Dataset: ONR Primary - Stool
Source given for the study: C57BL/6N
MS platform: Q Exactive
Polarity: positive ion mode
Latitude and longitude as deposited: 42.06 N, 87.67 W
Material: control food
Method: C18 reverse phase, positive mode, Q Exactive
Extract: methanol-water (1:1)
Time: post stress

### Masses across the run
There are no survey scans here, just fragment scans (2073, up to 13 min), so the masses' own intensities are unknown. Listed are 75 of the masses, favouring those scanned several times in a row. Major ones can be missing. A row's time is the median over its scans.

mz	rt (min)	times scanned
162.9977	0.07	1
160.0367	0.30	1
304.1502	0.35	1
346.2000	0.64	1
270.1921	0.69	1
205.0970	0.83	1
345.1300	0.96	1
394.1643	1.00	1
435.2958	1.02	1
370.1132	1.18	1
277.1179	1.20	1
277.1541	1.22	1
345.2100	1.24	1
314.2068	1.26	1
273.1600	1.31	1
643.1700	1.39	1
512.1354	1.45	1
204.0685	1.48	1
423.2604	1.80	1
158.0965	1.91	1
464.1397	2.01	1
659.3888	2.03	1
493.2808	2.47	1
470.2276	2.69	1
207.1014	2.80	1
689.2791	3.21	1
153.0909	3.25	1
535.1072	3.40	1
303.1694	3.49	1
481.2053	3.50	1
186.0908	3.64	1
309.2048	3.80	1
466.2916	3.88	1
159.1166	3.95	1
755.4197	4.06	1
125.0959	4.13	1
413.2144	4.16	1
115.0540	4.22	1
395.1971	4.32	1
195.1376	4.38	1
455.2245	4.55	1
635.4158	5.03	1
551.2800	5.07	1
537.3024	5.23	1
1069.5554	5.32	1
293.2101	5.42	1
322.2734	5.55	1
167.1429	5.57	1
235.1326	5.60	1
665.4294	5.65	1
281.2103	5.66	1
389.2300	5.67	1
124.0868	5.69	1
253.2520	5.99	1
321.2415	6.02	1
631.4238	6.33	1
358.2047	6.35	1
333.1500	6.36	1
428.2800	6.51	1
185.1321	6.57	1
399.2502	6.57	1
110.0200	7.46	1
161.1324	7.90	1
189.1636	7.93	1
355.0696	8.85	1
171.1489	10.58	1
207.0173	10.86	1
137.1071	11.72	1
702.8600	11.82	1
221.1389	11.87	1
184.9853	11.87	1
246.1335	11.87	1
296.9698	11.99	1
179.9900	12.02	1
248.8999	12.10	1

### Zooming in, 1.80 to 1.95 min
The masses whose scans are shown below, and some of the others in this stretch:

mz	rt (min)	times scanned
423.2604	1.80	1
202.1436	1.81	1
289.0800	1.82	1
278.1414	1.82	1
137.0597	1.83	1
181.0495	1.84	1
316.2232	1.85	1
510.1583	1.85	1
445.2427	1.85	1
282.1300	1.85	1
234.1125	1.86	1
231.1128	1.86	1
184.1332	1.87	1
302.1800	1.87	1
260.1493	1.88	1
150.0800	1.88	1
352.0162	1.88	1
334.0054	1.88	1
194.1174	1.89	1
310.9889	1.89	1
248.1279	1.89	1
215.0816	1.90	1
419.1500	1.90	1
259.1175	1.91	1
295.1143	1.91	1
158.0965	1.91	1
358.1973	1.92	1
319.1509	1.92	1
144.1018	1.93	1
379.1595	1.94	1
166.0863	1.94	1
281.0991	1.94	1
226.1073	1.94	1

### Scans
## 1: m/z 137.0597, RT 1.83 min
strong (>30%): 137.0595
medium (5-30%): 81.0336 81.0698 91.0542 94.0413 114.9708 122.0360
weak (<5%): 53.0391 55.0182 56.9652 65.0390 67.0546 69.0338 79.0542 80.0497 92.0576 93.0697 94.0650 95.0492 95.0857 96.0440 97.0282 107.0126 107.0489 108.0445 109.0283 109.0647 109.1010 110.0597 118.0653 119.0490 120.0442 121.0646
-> Composition C8H9O2+; not identified further. Estimated probability 1.00.
Fragment ions:
53.0391 C4H5+ (loss of C4H4O2)
55.0182 C3H3O+ (loss of C5H6O)
67.0546 C5H7+ (loss of C3H2O2)
69.0338 C4H5O+ (loss of C4H4O)
79.0542 C6H7+ (loss of C2H2O2)
81.0336 C5H5O+ (loss of C3H4O)
81.0698 C6H9+ (loss of C2O2)
91.0542 C7H7+ (loss of CH2O2)
93.0697 C7H9+ (loss of CO2)
94.0413 C6H6O+•
95.0492 C6H7O+ (loss of C2H2O)
107.0489 C7H7O+ (loss of CH2O)
109.0283 C6H5O2+ (loss of C2H4)
109.0647 C7H9O+ (loss of CO)
119.0490 C8H7O+ (loss of H2O)
122.0360 C7H6O2+•
137.0595 C8H9O2+ precursor

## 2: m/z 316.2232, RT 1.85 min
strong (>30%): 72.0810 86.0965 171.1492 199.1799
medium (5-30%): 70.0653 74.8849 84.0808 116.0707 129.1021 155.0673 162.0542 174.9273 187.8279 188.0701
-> Ion C15H30N3O4+, likely [M+H]+ of C15H29N3O4; structure open. Estimated probability 0.97.
Candidates for C15H29N3O4 [M+H]+, with the chance of each:
CC(C)C(N)C(=O)NC(C(=O)NC(C(=O)O)C(C)C)C(C)C 0.25
something else 0.75
Fragment ions:
70.0653 C4H8N+
72.0810 C4H10N+
84.0808 C5H10N+
86.0965 C5H12N+
116.0707 C5H10NO2+
129.1021 C6H13N2O+
162.0542 C9H8NO2+
171.1492 C9H19N2O+
199.1799 C11H23N2O+

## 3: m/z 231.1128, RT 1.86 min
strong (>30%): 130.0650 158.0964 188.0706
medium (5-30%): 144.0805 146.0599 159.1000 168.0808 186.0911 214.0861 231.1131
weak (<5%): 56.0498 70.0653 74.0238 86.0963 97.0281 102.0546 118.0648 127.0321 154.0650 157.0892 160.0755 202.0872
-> Neutral formula C13H14N2O2 ([M+H]+); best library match Tetrahydroharman-3-carboxylic acid, SMILES O=C(O)C1Cc2c([nH]c3ccccc23)C(C)N1. (Harmala alkaloids).
Fragment ions:
56.0498 C3H6N+
74.0238 C2H4NO2+
102.0546 C4H8NO2+
118.0648 C8H8N+
130.0650 C9H8N+ indolylmethyl (quinolinium)
144.0805 C10H10N+ (loss of C3H5NO2)
146.0599 C9H8NO+ (loss of C4H7NO)
154.0650 C11H8N+ (loss of C2H7NO2)
158.0964 C11H12N+ (loss of C2H3NO2)
168.0808 C12H10N+ (loss of CH5NO2)
188.0706 C11H10NO2+ (loss of C2H5N)
214.0861 C13H12NO2+ (loss of NH3)
231.1131 C13H15N2O2+ precursor

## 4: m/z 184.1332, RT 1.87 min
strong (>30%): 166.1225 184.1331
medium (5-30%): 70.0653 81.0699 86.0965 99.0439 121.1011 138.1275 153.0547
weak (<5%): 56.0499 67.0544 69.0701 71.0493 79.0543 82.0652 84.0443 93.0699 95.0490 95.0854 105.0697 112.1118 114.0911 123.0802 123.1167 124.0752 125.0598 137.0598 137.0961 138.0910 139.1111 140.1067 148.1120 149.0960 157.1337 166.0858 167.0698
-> Composition C10H18NO2+; not identified further. Estimated probability 0.99.
Fragment ions:
56.0499 C3H6N+
67.0544 C5H7+
69.0701 C5H9+
70.0653 C4H8N+
71.0493 C4H7O+
79.0543 C6H7+
81.0699 C6H9+
82.0652 C5H8N+
84.0443 C4H6NO+
86.0965 C5H12N+ (loss of C5H6O2)
93.0699 C7H9+ (loss of C3H9NO2)
95.0490 C6H7O+ (loss of C4H11NO)
95.0854 C7H11+ (loss of C3H7NO2)
99.0439 C5H7O2+ (loss of C5H11N)
105.0697 C8H9+
112.1118 C7H14N+ (loss of C3H4O2)
114.0911 C6H12NO+ (loss of C4H6O)
121.1011 C9H13+ (loss of CH5NO2)
123.0802 C8H11O+ (loss of C2H7NO)
123.1167 C9H15+ (loss of CH3NO2)
124.0752 C7H10NO+ (loss of C3H8O)
125.0598 C7H9O2+ (loss of C3H9N)
137.0961 C9H13O+ (loss of CH5NO)
138.0910 C8H12NO+ (loss of C2H6O)
138.1275 C9H16N+ (loss of CH2O2)
139.1111 C9H15O+ (loss of CH3NO)
140.1067 C8H14NO+ (loss of C2H4O)
148.1120 C10H14N+ (loss of 2 H2O)
149.0960 C10H13O+ (loss of H2O + NH3)
166.1225 C10H16NO+ (loss of H2O)
184.1331 C10H18NO2+ precursor

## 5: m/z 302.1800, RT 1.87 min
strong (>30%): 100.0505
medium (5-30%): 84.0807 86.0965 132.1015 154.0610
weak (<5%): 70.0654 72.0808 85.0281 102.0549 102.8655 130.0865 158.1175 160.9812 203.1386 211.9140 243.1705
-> Tentative composition C12H24N5O4+. Estimated probability 0.50.
Fragment ions:
70.0654 C4H8N+
84.0807 C5H10N+
86.0965 C5H12N+
100.0505 C3H6N3O+
132.1015 C6H14NO2+
154.0610 C6H8N3O2+

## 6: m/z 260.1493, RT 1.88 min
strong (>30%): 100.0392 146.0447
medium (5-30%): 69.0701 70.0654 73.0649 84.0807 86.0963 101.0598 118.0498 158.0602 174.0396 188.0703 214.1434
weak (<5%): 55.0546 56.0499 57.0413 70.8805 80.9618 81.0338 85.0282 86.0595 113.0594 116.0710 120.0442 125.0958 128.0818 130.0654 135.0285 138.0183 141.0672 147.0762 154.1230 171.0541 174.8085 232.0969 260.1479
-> Tentative composition C12H22NO5+. Estimated probability 0.73.
Fragment ions:
55.0546 C4H7+
69.0701 C5H9+
70.0654 C4H8N+
73.0649 C4H9O+
84.0807 C5H10N+
86.0963 C5H12N+
100.0392 C4H6NO2+
101.0598 C5H9O2+
118.0498 C4H8NO3+
125.0958 C8H13O+
146.0447 C5H8NO4+
158.0602 C10H8NO+
174.0396 C6H8NO5+ (loss of C6H14)
214.1434 C11H20NO3+ (loss of CH2O2)
260.1479 C12H22NO5+ precursor

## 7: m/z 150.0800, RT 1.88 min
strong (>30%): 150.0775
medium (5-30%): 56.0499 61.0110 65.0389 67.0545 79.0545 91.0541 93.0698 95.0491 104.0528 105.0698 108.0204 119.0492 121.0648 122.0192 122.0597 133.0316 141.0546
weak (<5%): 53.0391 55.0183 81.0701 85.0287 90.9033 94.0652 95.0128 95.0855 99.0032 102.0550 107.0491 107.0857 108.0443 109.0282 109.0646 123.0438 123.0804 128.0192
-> Tentative composition C6H8N5+.

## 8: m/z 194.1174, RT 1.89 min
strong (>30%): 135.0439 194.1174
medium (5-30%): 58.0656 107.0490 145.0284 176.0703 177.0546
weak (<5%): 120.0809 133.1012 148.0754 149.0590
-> Tentatively (4-carboxyphenyl)methyl-trimethylazanium, C[N+](C)(C)Cc1ccc(C(=O)O)cc1 or a related isomer (C11H16NO2, [M]+). Estimated probability 0.52.
Candidates for C11H16NO2 [M]+, with the chance of each:
(4-carboxyphenyl)methyl-trimethylazanium, C[N+](C)(C)Cc1ccc(C(=O)O)cc1 0.48
(3-carboxyphenyl)methyl-trimethylazanium, C[N+](C)(C)Cc1cccc(C(=O)O)c1 0.06
something else 0.46
Fragment ions:
58.0656 C3H8N+
107.0490 C7H7O+ (loss of C4H9NO)
133.1012 C10H13+ (loss of CH3NO2)
135.0439 C8H7O2+ (loss of C3H9N)
148.0754 C9H10NO+ (loss of C2H6O)
194.1174 C11H16NO2+ precursor

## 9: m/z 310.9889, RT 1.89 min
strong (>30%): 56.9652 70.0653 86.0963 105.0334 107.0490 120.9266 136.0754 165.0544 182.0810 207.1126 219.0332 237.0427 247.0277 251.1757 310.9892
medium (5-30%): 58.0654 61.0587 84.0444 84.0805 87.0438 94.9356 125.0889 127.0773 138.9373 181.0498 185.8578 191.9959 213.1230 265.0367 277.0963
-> Low-mass fragments fit 107.0490 C7H7O+, 87.0438 C4H7O2+, 86.0963 C5H12N+, 84.0805 C5H10N+, 84.0444 C4H6NO+, 70.0653 C4H8N+, 58.0654 C3H8N+.

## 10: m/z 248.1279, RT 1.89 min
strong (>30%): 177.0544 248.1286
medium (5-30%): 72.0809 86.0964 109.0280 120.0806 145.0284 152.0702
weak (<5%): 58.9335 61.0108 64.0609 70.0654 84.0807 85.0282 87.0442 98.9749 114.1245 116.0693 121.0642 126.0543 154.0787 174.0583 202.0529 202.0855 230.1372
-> Composition C14H18NO3+; not identified further. Estimated probability 0.99. Likely class: Cinnamic acids and derivatives.
Fragment ions:
72.0809 C4H10N+
86.0964 C5H12N+
109.0280 C6H5O2+
120.0806 C8H10N+
145.0284 C9H5O2+
152.0702 C8H10NO2+ (loss of C6H8O)
177.0544 C10H9O3+ (loss of C4H9N)
248.1286 C14H18NO3+ precursor

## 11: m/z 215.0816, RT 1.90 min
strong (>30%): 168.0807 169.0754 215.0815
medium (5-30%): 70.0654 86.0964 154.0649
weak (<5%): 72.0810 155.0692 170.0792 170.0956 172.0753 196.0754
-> Ion C12H11N2O2+, likely [M+H]+ of C12H10N2O2; structure open. Estimated probability 0.88.
Candidates for C12H10N2O2 [M+H]+, with the chance of each:
4,9-dihydro-3H-pyrido[3,4-b]indole-3-carboxylic acid, O=C(O)C1Cc2c([nH]c3ccccc23)C=N1 0.49
something else 0.51
Fragment ions:
154.0649 C11H8N+ (loss of CH3NO2)
169.0754 C11H9N2+ (loss of CH2O2)
215.0815 C12H11N2O2+ precursor

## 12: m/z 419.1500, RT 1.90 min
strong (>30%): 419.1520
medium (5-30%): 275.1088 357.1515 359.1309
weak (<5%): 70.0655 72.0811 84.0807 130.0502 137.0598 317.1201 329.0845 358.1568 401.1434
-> Ion C16H28NaO11+, likely [M+Na]+ of C16H28O11; structure open. Estimated probability 0.97.
Candidates for C16H28O11 [M+Na]+, with the chance of each:
CC(O)C(C)OC1OC(COC(=O)CC(C)(O)CC(=O)O)C(O)C(O)C1O (in silico) 0.10
something else 0.90
Fragment ions:
137.0598 C8H9O2+
275.1088 C10H20NaO7+
317.1201 C12H22NaO8+
357.1515 C15H26NaO8+ (loss of CH2O3)
359.1309 C14H24NaO9+ (loss of C2H4O2)
419.1520 C16H28NaO11+ precursor

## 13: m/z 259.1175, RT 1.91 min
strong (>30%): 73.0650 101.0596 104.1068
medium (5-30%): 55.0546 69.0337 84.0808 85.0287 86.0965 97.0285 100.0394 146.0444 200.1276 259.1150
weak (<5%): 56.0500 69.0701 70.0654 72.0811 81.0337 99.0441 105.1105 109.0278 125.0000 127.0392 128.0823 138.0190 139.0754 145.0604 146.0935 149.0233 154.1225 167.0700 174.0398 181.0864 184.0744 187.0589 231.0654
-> Low-mass fragments fit 104.1068 C5H14NO+, 101.0596 C5H9O2+, 100.0394 C4H6NO2+, 97.0285 C5H5O2+, 86.0965 C5H12N+, 85.0287 C4H5O2+, 84.0808 C5H10N+, 73.0650 C4H9O+, 69.0337 C4H5O+, 55.0546 C4H7+.

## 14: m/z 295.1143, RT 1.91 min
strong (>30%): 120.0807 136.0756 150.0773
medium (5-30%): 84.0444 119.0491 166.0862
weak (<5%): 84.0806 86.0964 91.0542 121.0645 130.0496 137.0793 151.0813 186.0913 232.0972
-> Ion C11H15N6O4+, likely [M+H]+ of C11H14N6O4; structure open. This scan alone may not settle the call. Estimated probability 0.88.
Candidates for C11H14N6O4 [M+H]+, with the chance of each:
COC(=O)C(NC(=O)Nc1ncnc2nc[nH]c12)C(C)O (in silico) 0.17
something else 0.83
Fragment ions:
84.0444 C4H6NO+
86.0964 C5H12N+
120.0807 C8H10N+
136.0756 C8H10NO+
150.0773 C6H8N5+

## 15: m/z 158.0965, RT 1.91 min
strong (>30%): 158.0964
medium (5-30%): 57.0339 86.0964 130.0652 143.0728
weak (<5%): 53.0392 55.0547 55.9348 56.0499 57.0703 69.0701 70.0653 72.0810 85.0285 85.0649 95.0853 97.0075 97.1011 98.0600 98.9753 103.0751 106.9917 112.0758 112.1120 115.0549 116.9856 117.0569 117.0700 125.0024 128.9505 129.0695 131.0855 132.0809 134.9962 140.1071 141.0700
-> Tentative composition C11H12N+. Possibly formed in the source.

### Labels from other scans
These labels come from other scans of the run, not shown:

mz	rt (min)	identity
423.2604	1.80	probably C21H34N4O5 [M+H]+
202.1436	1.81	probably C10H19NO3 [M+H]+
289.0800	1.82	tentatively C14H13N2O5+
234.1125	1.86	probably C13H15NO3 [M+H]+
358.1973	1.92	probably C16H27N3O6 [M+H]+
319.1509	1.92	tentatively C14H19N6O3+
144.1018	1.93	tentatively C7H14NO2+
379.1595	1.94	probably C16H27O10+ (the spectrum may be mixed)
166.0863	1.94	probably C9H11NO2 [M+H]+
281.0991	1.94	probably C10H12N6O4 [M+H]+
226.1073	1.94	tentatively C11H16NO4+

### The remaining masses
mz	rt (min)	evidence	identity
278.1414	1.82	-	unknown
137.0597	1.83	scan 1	C8H9O2+
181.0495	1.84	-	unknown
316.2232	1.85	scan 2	probably C15H29N3O4 [M+H]+
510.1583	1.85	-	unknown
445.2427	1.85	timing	probably [M+Na]+ of the molecule that gives 423.2604 (C21H34N4O5)
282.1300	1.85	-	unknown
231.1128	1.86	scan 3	putatively Tetrahydroharman-3-carboxylic acid, C13H14N2O2 [M+H]+
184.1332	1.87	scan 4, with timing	probably [M+H-H2O]+ of the molecule that gives 202.1436 (C10H19NO3)
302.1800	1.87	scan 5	tentatively C12H24N5O4+
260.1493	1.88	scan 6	tentatively C12H22NO5+
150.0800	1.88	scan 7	tentatively C6H8N5+
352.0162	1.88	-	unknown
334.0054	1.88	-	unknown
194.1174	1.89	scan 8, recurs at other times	tentatively (4-carboxyphenyl)methyl-trimethylazanium or an isomer, C11H16NO2 [M]+, usually a lab contaminant (perhaps background, or a peak's tail)
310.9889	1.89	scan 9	unknown
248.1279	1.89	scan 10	C14H18NO3+
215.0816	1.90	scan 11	probably C12H10N2O2 [M+H]+
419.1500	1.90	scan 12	probably C16H28O11 [M+Na]+
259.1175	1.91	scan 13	unknown
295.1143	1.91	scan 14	probably C11H14N6O4 [M+H]+
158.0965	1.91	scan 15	tentatively C11H12N+

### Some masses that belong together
- At 1.80 min, 2 masses probably come from one molecule, C21H34N4O5: 423.2604 [M+H]+ and 445.2427 [M+Na]+.
- At 1.81 min, 2 masses probably come from one molecule, C10H19NO3: 202.1436 [M+H]+ and 184.1332 [M+H-H2O]+.